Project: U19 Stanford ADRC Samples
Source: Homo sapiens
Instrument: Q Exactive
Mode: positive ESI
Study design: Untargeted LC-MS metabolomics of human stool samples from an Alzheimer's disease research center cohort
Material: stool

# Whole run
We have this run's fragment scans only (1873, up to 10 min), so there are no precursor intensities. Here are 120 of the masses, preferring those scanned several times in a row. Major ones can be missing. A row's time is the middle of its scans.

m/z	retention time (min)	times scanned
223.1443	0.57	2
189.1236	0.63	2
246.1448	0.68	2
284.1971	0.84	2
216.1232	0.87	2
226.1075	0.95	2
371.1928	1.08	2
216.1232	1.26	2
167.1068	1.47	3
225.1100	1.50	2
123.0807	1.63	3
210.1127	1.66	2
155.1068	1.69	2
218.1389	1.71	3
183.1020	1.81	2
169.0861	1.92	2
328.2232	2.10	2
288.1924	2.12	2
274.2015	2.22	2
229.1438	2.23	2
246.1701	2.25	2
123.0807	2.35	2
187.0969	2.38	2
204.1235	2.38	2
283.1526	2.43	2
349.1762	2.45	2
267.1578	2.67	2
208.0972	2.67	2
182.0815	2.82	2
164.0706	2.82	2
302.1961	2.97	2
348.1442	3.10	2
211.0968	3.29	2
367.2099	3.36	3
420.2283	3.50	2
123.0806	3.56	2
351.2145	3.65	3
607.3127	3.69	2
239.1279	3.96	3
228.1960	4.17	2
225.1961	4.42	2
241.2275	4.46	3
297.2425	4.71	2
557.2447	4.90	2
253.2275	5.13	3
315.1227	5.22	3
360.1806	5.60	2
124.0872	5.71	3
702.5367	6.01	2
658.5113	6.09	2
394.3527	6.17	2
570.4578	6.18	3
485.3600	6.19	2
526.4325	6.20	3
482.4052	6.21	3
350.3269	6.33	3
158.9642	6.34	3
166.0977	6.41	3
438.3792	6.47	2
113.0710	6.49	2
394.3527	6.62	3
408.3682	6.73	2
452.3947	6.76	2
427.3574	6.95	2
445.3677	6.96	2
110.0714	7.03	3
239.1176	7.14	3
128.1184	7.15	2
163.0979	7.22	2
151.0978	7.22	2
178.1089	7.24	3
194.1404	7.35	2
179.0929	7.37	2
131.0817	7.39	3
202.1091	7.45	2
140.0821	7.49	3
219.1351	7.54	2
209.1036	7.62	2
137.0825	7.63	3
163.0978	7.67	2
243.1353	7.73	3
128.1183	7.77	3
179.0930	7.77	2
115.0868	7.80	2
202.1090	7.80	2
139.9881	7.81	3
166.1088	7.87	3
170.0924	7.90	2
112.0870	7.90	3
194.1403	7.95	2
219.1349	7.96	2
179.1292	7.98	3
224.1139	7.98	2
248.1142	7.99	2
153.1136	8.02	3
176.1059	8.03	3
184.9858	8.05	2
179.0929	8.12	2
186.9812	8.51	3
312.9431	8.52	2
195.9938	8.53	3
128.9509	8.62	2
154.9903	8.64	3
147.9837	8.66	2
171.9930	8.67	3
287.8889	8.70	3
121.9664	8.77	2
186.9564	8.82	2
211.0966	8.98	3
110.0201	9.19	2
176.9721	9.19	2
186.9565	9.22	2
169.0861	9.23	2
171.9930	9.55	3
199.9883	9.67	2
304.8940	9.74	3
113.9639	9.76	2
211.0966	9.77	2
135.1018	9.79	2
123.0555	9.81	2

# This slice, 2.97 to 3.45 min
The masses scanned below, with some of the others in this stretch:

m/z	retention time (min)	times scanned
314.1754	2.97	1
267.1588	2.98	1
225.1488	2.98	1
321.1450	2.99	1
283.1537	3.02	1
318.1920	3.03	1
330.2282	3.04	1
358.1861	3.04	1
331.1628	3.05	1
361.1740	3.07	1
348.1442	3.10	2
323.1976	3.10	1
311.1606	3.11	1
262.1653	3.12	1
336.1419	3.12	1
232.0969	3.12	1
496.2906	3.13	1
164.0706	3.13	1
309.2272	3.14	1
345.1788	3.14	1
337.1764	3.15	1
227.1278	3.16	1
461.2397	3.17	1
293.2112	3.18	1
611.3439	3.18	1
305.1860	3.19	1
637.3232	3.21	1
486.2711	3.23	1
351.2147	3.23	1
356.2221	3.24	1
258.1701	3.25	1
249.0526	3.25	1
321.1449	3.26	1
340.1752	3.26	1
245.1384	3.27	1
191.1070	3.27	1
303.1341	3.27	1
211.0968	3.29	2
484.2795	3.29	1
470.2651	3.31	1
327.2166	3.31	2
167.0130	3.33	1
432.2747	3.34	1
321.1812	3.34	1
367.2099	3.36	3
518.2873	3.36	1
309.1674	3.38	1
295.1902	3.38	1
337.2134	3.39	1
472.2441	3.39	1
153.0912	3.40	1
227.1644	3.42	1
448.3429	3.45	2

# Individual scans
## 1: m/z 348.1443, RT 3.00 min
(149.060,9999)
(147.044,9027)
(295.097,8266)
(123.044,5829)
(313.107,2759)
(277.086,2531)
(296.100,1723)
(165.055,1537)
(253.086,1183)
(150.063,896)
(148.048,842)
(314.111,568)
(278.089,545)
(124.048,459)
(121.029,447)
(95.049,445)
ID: Likely formula C18H18O6 ([M+NH4]+, ion C18H22NO6+). (p = 0.99).
Structure candidates for C18H18O6 [M+NH4]+, most likely first:
O=C(O)CC(c1cccc(O)c1)C(CC(=O)O)c1cccc(O)c1 (in silico) (12%)
O=C(O)CCc1ccc(Oc2cc(CCC(=O)O)ccc2O)cc1 (4%)
other (84%)
Annotated peaks:
95.049 = C6H7O+
121.029 = C7H5O2+
123.044 = C7H7O2+
147.044 = C9H7O2+
149.060 = C9H9O2+
165.055 = C9H9O3+
253.086 = C16H13O3+
277.086 = C18H13O3+
295.097 = C18H15O4+ (loss of 2 H2O + NH3)
313.107 = C18H17O5+ (loss of H2O + NH3)

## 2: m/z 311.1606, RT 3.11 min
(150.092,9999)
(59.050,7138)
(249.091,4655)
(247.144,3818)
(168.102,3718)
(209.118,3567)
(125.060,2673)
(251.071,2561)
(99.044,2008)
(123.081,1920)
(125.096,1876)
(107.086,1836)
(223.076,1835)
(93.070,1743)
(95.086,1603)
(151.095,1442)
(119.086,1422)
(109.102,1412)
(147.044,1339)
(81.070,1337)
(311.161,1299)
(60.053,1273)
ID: Ion formula probably C15H23N2O5+. (p = 0.57).
Structure candidates for C15H22N2O5 [M+H]+, most likely first:
CNC(=O)N1C(=O)C(=C(C)OC(=O)C(C)OC)C2CCCC21 (15%)
other (85%)
Annotated peaks:
59.050 = C3H7O+
81.070 = C6H9+
93.070 = C7H9+
95.086 = C7H11+
99.044 = C5H7O2+
107.086 = C8H11+
109.102 = C8H13+
119.086 = C9H11+
123.081 = C8H11O+
125.060 = C7H9O2+
125.096 = C8H13O+
147.044 = C9H7O2+
150.092 = C9H12NO+
168.102 = C9H14NO2+
209.118 = C12H17O3+
247.144 = C14H19N2O2+ (loss of CH2O2 + H2O)
311.161 = C15H23N2O5+ (precursor)

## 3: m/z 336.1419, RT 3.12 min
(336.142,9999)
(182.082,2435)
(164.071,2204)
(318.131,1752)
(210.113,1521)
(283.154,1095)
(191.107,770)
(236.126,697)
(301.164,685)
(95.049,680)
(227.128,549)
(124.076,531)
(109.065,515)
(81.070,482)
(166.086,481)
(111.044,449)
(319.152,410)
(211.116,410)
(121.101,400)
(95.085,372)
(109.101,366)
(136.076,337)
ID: Ion formula C15H23NNaO6+; adduct and structure open. Another ion of the same compound would help confirm this. (p = 0.94).
Annotated peaks:
81.070 = C6H9+
95.049 = C6H7O+
95.085 = C7H11+
109.065 = C7H9O+
109.101 = C8H13+
111.044 = C6H7O2+
121.101 = C9H13+
124.076 = C7H10NO+
136.076 = C8H10NO+
164.071 = C9H10NO2+
166.086 = C9H12NO2+
182.082 = C9H12NO3+
191.107 = C12H15O2+
210.113 = C11H16NO3+
227.128 = C12H19O4+
236.126 = C11H19NNaO3+
283.154 = C15H23O5+ (loss of NNaO)
318.131 = C15H21NNaO5+ (loss of H2O)
336.142 = C15H23NNaO6+ (precursor)

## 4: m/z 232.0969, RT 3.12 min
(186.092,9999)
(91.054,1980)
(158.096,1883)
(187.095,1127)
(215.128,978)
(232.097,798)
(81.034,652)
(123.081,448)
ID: Ion formula C13H14NO3+; adduct and structure open. (p = 0.99).
Annotated peaks:
81.034 = C5H5O+
91.054 = C7H7+
123.081 = C8H11O+
158.096 = C11H12N+ (loss of C2H2O3)
186.092 = C12H12NO+ (loss of CH2O2)
232.097 = C13H14NO3+ (precursor)

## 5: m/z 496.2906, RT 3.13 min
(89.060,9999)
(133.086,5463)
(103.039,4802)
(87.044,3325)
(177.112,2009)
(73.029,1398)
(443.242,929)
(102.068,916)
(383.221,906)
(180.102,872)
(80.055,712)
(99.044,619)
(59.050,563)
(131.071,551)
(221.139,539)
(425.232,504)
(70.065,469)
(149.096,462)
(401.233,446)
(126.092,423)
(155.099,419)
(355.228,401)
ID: Ion formula probably C26H42NO8+. (p = 0.59).
Annotated peaks:
59.050 = C3H7O+
73.029 = C3H5O2+
87.044 = C4H7O2+
89.060 = C4H9O2+
99.044 = C5H7O2+
103.039 = C4H7O3+
131.071 = C6H11O3+
133.086 = C6H13O3+
149.096 = C10H13O+
177.112 = C8H17O4+
180.102 = C10H14NO2+
221.139 = C10H21O5+
355.228 = C23H31O3+
383.221 = C24H31O4+
401.233 = C24H33O5+
425.232 = C26H33O5+
443.242 = C26H35O6+ (loss of 2 H2O + NH3)

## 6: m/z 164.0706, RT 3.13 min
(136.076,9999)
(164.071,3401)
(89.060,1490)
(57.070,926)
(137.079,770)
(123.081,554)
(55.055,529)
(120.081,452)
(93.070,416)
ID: Ion formula C9H10NO2+; adduct and structure open. (p = 0.95).
Annotated peaks:
55.055 = C4H7+
93.070 = C7H9+ (loss of C2HNO2)
120.081 = C8H10N+ (loss of CO2)
136.076 = C8H10NO+ (loss of CO)
164.071 = C9H10NO2+ (precursor)

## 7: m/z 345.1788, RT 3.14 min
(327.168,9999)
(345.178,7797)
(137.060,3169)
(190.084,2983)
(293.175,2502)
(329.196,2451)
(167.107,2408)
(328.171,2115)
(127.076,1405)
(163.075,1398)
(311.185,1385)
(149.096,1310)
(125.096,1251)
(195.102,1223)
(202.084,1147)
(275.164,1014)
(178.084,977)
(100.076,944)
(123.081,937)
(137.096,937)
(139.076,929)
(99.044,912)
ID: Neutral losses: H2O to 327.168. Small ions: 149.096 C10H13O+, 137.096 C9H13O+, 127.076 C7H11O2+, 125.096 C8H13O+, 123.081 C8H11O+, 100.076 C5H10NO+, 99.044 C5H7O2+. Candidate ion formulas, none certain: C17H26N2NaO4+, score 0.22. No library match.

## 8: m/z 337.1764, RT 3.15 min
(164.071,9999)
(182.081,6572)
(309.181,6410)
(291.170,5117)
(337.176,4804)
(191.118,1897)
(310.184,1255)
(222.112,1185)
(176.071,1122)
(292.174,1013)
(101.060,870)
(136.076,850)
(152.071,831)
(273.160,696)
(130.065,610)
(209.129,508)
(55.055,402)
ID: Ion formula C17H25N2O5+; adduct and structure open. (p = 0.92).
Annotated peaks:
55.055 = C4H7+
101.060 = C5H9O2+
130.065 = C9H8N+
136.076 = C8H10NO+
152.071 = C8H10NO2+
164.071 = C9H10NO2+
176.071 = C10H10NO2+
182.081 = C9H12NO3+
191.118 = C11H15N2O+
209.129 = C11H17N2O2+
222.112 = C12H16NO3+
273.160 = C16H21N2O2+ (loss of CH2O2 + H2O)
291.170 = C16H23N2O3+ (loss of CH2O2)
309.181 = C16H25N2O4+ (loss of CO)
337.176 = C17H25N2O5+ (precursor)

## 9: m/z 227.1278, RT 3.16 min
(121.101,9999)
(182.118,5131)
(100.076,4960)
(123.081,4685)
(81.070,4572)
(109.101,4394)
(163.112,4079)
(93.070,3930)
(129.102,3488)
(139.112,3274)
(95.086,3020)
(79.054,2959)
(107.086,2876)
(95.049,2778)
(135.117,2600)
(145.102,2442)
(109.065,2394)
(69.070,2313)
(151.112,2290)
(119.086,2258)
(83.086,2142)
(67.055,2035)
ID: Neutral losses: CH2O2 + H2O to 163.112, C5H8O4 to 95.086, C6H10O4 to 81.070. Small ions: 163.112 C11H15O+, 151.112 C10H15O+, 139.112 C9H15O+, 135.117 C10H15+, 123.081 C8H11O+, 121.101 C9H13+, 119.086 C9H11+, 109.101 C8H13+, 109.065 C7H9O+, 107.086 C8H11+, 95.086 C7H11+, 95.049 C6H7O+, 93.070 C7H9+, 83.086 C6H11+, 81.070 C6H9+, 79.054 C6H7+, 69.070 C5H9+, 67.055 C5H7+. No formula scored well. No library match.

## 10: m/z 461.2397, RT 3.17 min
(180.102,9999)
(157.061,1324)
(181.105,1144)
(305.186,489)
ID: Small ions: 157.061 C6H9N2O3+. Candidate ion formulas, none certain: C23H33N4O6+, score 0.32. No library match.

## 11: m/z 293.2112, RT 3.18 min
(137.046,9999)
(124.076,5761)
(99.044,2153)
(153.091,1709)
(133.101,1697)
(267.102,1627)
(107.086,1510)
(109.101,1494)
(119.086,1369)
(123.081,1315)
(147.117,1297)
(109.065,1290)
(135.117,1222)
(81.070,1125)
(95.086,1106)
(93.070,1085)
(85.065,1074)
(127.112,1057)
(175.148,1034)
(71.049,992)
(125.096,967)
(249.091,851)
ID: Likely formula C18H28O3 ([M+H]+, ion C18H29O3+). (p = 0.79).
Annotated peaks:
71.049 = C4H7O+
81.070 = C6H9+
85.065 = C5H9O+
93.070 = C7H9+
95.086 = C7H11+
99.044 = C5H7O2+
107.086 = C8H11+
109.065 = C7H9O+
109.101 = C8H13+
119.086 = C9H11+
123.081 = C8H11O+
125.096 = C8H13O+
127.112 = C8H15O+
133.101 = C10H13+
135.117 = C10H15+
147.117 = C11H15+
153.091 = C9H13O2+
175.148 = C13H19+

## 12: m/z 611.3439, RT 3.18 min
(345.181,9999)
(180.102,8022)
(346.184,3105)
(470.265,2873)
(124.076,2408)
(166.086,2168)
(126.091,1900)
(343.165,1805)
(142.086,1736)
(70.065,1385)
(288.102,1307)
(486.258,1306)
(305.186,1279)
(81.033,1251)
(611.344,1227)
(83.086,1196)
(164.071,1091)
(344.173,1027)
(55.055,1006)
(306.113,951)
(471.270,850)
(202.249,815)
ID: Likely formula C33H46N4O7 ([M+H]+, ion C33H47N4O7+). (p = 0.75).
Annotated peaks:
55.055 = C4H7+
70.065 = C4H8N+
81.033 = C5H5O+
83.086 = C6H11+
124.076 = C7H10NO+
126.091 = C7H12NO+
142.086 = C7H12NO2+
164.071 = C9H10NO2+
166.086 = C9H12NO2+
180.102 = C10H14NO2+
288.102 = C19H14NO2+
305.186 = C17H25N2O3+
306.113 = C19H16NO3+
343.165 = C19H23N2O4+
344.173 = C19H24N2O4+•
345.181 = C19H25N2O4+
470.265 = C26H36N3O5+
611.344 = C33H47N4O7+ (precursor)

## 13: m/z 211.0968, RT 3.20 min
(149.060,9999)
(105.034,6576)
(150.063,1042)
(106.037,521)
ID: [M+H]+ of C11H14O4; a weak lead is 2-(2-Hydroxyethoxy)ethyl benzoate, O=C(OCCOCCO)c1ccccc1 or something close to it. (p = 0.52).
Structure candidates for C11H14O4 [M+H]+, most likely first:
2-(2-Hydroxyethoxy)ethyl benzoate, O=C(OCCOCCO)c1ccccc1 (44%)
other (56%)
Annotated peaks:
105.034 = C7H5O+
149.060 = C9H9O2+ (loss of C2H6O2)

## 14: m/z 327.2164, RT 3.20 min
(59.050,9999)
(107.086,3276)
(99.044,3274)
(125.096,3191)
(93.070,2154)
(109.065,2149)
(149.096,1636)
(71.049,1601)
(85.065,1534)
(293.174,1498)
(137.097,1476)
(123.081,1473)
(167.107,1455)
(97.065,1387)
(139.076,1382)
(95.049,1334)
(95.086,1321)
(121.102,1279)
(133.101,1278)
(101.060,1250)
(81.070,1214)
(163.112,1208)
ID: Likely formula C18H30O5 ([M+H]+, ion C18H31O5+). (p = 0.84).
Annotated peaks:
59.050 = C3H7O+
71.049 = C4H7O+
81.070 = C6H9+
85.065 = C5H9O+
93.070 = C7H9+
95.049 = C6H7O+
95.086 = C7H11+
97.065 = C6H9O+
99.044 = C5H7O2+
101.060 = C5H9O2+
107.086 = C8H11+
109.065 = C7H9O+
121.102 = C9H13+
123.081 = C8H11O+
125.096 = C8H13O+
133.101 = C10H13+
137.097 = C9H13O+
139.076 = C8H11O2+
149.096 = C10H13O+
163.112 = C11H15O+
167.107 = C10H15O2+
293.174 = C17H25O4+

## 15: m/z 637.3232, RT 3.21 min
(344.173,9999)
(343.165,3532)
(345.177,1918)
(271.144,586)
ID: Ion formula probably C34H45N4O8+. Another ion of the same compound would help confirm this. (p = 0.65).
Annotated peaks:
271.144 = C16H19N2O2+
343.165 = C19H23N2O4+
344.173 = C19H24N2O4+•

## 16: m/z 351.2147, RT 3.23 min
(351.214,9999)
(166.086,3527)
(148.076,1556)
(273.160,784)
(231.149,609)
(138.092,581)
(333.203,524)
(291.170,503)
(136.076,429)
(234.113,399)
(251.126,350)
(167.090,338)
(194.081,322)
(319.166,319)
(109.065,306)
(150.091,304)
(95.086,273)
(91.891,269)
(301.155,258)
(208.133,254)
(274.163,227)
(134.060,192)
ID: Ion formula probably C18H32NaO5+. A better scan would help confirm this.

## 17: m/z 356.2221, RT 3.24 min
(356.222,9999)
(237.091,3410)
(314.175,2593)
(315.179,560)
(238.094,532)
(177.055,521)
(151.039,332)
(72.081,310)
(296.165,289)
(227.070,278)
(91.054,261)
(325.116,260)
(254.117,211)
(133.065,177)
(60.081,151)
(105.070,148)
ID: Ion formula C22H30NO3+; adduct and structure open.

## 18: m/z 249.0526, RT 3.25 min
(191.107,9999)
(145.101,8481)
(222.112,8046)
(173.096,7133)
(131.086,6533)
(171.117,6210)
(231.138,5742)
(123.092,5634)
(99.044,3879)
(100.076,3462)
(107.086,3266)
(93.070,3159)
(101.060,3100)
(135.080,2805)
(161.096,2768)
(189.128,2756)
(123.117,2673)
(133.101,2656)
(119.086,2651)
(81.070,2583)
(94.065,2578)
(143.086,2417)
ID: Elutes with scan 13, and together they fit one molecule, C11H14O4, as [M+H]+ there and [M+K]+ here. The ion is then C11H14KO4+.
Annotated peaks:
81.070 = C6H9+
93.070 = C7H9+
99.044 = C5H7O2+
101.060 = C5H9O2+
107.086 = C8H11+
119.086 = C9H11+
131.086 = C10H11+
135.080 = C9H11O+

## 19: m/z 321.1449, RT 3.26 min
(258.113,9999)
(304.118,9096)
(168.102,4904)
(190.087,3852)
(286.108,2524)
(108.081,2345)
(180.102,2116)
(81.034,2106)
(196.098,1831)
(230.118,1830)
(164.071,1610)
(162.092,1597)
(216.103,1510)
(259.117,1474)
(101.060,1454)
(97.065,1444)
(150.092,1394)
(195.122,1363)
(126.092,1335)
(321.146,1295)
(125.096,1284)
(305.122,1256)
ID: Ion formula C16H21N2O5+; adduct and structure open. (p = 0.99).
Annotated peaks:
81.034 = C5H5O+
97.065 = C6H9O+
101.060 = C5H9O2+
108.081 = C7H10N+
125.096 = C8H13O+
126.092 = C7H12NO+
150.092 = C9H12NO+
162.092 = C10H12NO+
164.071 = C9H10NO2+
168.102 = C9H14NO2+
180.102 = C10H14NO2+
190.087 = C11H12NO2+
196.098 = C10H14NO3+
216.103 = C13H14NO2+
230.118 = C14H16NO2+ (loss of C2H5NO3)
258.113 = C15H16NO3+ (loss of CH5NO2)
286.108 = C16H16NO4+ (loss of H2O + NH3)
304.118 = C16H18NO5+ (loss of NH3)
321.146 = C16H21N2O5+ (precursor)

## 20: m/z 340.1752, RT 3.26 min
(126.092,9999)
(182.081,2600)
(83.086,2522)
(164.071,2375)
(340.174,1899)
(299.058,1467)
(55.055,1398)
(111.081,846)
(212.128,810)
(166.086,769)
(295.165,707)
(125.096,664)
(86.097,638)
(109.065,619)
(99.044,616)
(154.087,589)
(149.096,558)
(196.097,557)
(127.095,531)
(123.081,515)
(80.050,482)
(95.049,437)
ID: Ion formula probably C17H26NO6+. A better scan would help confirm this. (p = 0.77).
Structure candidates for C17H25NO6 [M+H]+, most likely first:
C=C(C)C(=O)CCC(C)OC(=O)C(=O)OC(C)CNC(=O)C(=C)C (14%)
other (86%)
Annotated peaks:
55.055 = C4H7+
80.050 = C5H6N+
83.086 = C6H11+
86.097 = C5H12N+
95.049 = C6H7O+
99.044 = C5H7O2+
109.065 = C7H9O+
111.081 = C7H11O+
123.081 = C8H11O+
125.096 = C8H13O+
126.092 = C7H12NO+
149.096 = C10H13O+
154.087 = C8H12NO2+
164.071 = C9H10NO2+
166.086 = C9H12NO2+
182.081 = C9H12NO3+
196.097 = C10H14NO3+
212.128 = C11H18NO3+
340.174 = C17H26NO6+ (precursor)

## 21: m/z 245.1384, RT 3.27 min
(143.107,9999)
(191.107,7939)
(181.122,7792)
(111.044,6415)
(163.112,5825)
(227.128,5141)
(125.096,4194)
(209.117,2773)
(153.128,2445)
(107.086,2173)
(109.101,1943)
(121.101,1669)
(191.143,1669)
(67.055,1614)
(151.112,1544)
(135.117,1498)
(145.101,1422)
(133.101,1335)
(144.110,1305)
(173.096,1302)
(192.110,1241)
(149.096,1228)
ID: Likely formula C12H20O5 ([M+H]+, ion C12H21O5+). (p = 0.97).
Annotated peaks:
67.055 = C5H7+
107.086 = C8H11+
109.101 = C8H13+
111.044 = C6H7O2+
121.101 = C9H13+
125.096 = C8H13O+
133.101 = C10H13+
135.117 = C10H15+
143.107 = C8H15O2+
145.101 = C11H13+
149.096 = C10H13O+
151.112 = C10H15O+ (loss of C2H6O4)
153.128 = C10H17O+ (loss of C2H4O4)
163.112 = C11H15O+
173.096 = C12H13O+
181.122 = C11H17O2+ (loss of CH2O2 + H2O)
191.107 = C12H15O2+ (loss of 3 H2O)
209.117 = C12H17O3+ (loss of 2 H2O)
227.128 = C12H19O4+ (loss of H2O)

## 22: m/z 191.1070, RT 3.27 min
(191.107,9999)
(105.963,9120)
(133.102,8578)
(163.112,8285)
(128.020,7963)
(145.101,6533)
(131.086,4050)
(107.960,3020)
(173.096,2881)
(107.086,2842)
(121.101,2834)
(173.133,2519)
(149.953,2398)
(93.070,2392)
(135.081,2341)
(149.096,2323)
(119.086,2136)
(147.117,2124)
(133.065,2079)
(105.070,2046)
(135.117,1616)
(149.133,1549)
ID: Ion formula C12H15O2+; adduct and structure open. (p = 1.00).
Annotated peaks:
93.070 = C7H9+ (loss of C5H6O2)
105.070 = C8H9+ (loss of C4H6O2)
107.086 = C8H11+ (loss of C4H4O2)
119.086 = C9H11+ (loss of C3H4O2)
121.101 = C9H13+ (loss of C3H2O2)
131.086 = C10H11+ (loss of C2H4O2)
133.065 = C9H9O+ (loss of C3H6O)
133.102 = C10H13+ (loss of C2H2O2)
135.081 = C9H11O+ (loss of C3H4O)
135.117 = C10H15+ (loss of C2O2)
145.101 = C11H13+ (loss of CH2O2)
147.117 = C11H15+ (loss of CO2)
149.096 = C10H13O+ (loss of C2H2O)
163.112 = C11H15O+ (loss of CO)
173.096 = C12H13O+ (loss of H2O)
191.107 = C12H15O2+ (precursor)

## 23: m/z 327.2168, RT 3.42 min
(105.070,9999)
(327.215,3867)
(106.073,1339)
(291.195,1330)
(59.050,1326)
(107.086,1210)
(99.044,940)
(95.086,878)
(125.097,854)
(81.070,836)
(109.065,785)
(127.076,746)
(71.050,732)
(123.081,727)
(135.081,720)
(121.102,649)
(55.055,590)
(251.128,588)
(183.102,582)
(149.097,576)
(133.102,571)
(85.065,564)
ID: Ion formula probably C18H31O5+. (p = 0.78).
Annotated peaks:
55.055 = C4H7+
59.050 = C3H7O+
71.050 = C4H7O+
81.070 = C6H9+
85.065 = C5H9O+
95.086 = C7H11+
99.044 = C5H7O2+
105.070 = C8H9+
107.086 = C8H11+
109.065 = C7H9O+
121.102 = C9H13+
123.081 = C8H11O+
125.097 = C8H13O+
127.076 = C7H11O2+
133.102 = C10H13+
135.081 = C9H11O+
149.097 = C10H13O+
183.102 = C10H15O3+
291.195 = C18H27O3+ (loss of 2 H2O)
327.215 = C18H31O5+ (precursor)

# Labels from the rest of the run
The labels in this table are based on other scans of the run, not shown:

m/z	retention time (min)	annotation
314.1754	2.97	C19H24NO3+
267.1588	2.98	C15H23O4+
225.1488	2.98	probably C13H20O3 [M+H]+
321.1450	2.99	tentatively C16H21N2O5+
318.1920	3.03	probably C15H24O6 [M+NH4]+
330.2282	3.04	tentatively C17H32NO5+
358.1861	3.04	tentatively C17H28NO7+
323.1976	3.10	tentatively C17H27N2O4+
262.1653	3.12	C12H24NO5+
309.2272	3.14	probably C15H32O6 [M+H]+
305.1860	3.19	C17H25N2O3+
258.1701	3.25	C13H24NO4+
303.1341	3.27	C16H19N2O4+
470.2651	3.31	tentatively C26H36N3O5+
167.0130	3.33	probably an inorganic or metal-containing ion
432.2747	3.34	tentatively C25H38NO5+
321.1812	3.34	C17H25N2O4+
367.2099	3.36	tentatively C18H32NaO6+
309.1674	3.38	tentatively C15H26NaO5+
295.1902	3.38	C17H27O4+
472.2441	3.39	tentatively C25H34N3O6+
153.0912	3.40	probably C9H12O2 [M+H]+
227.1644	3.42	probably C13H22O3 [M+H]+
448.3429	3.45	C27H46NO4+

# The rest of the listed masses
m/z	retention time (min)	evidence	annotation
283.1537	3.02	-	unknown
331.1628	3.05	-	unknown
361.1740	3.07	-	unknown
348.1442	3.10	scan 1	probably C18H18O6 [M+NH4]+
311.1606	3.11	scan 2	tentatively C15H23N2O5+
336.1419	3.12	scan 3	probably C15H23NNaO6+
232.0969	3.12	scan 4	C13H14NO3+
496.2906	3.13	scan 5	tentatively C26H42NO8+
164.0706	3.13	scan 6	C9H10NO2+
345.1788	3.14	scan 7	unknown
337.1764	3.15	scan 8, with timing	C17H25N2O5+, though it may just be [M+2Na-H]+ of the molecule that gives 293.2112 (C18H28O3)
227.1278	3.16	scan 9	unknown
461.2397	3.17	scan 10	unknown
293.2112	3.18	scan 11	probably C18H28O3 [M+H]+
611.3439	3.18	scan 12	probably C33H46N4O7 [M+H]+
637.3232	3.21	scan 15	tentatively C34H45N4O8+
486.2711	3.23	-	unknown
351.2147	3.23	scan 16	tentatively C18H32NaO5+
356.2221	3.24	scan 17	probably C22H30NO3+
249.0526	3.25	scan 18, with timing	probably [M+K]+ of the molecule that gives 211.0968 (tentatively 2-(2-Hydroxyethoxy)ethyl benzoate or an isomer), usually a lab contaminant
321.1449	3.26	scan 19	C16H21N2O5+
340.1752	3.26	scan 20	tentatively C17H26NO6+
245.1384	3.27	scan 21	probably C12H20O5 [M+H]+
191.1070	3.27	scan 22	C12H15O2+
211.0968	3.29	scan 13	tentatively 2-(2-Hydroxyethoxy)ethyl benzoate or an isomer, C11H14O4 [M+H]+, usually a lab contaminant
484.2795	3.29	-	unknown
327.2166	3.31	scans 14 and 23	probably C18H30O5 [M+H]+
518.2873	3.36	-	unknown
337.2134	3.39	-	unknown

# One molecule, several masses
- At 3.29 min, 2 masses probably come from one molecule, tentatively 2-(2-Hydroxyethoxy)ethyl benzoate or an isomer (C11H14O4), usually a lab contaminant: 211.0968 [M+H]+ and 249.0526 [M+K]+.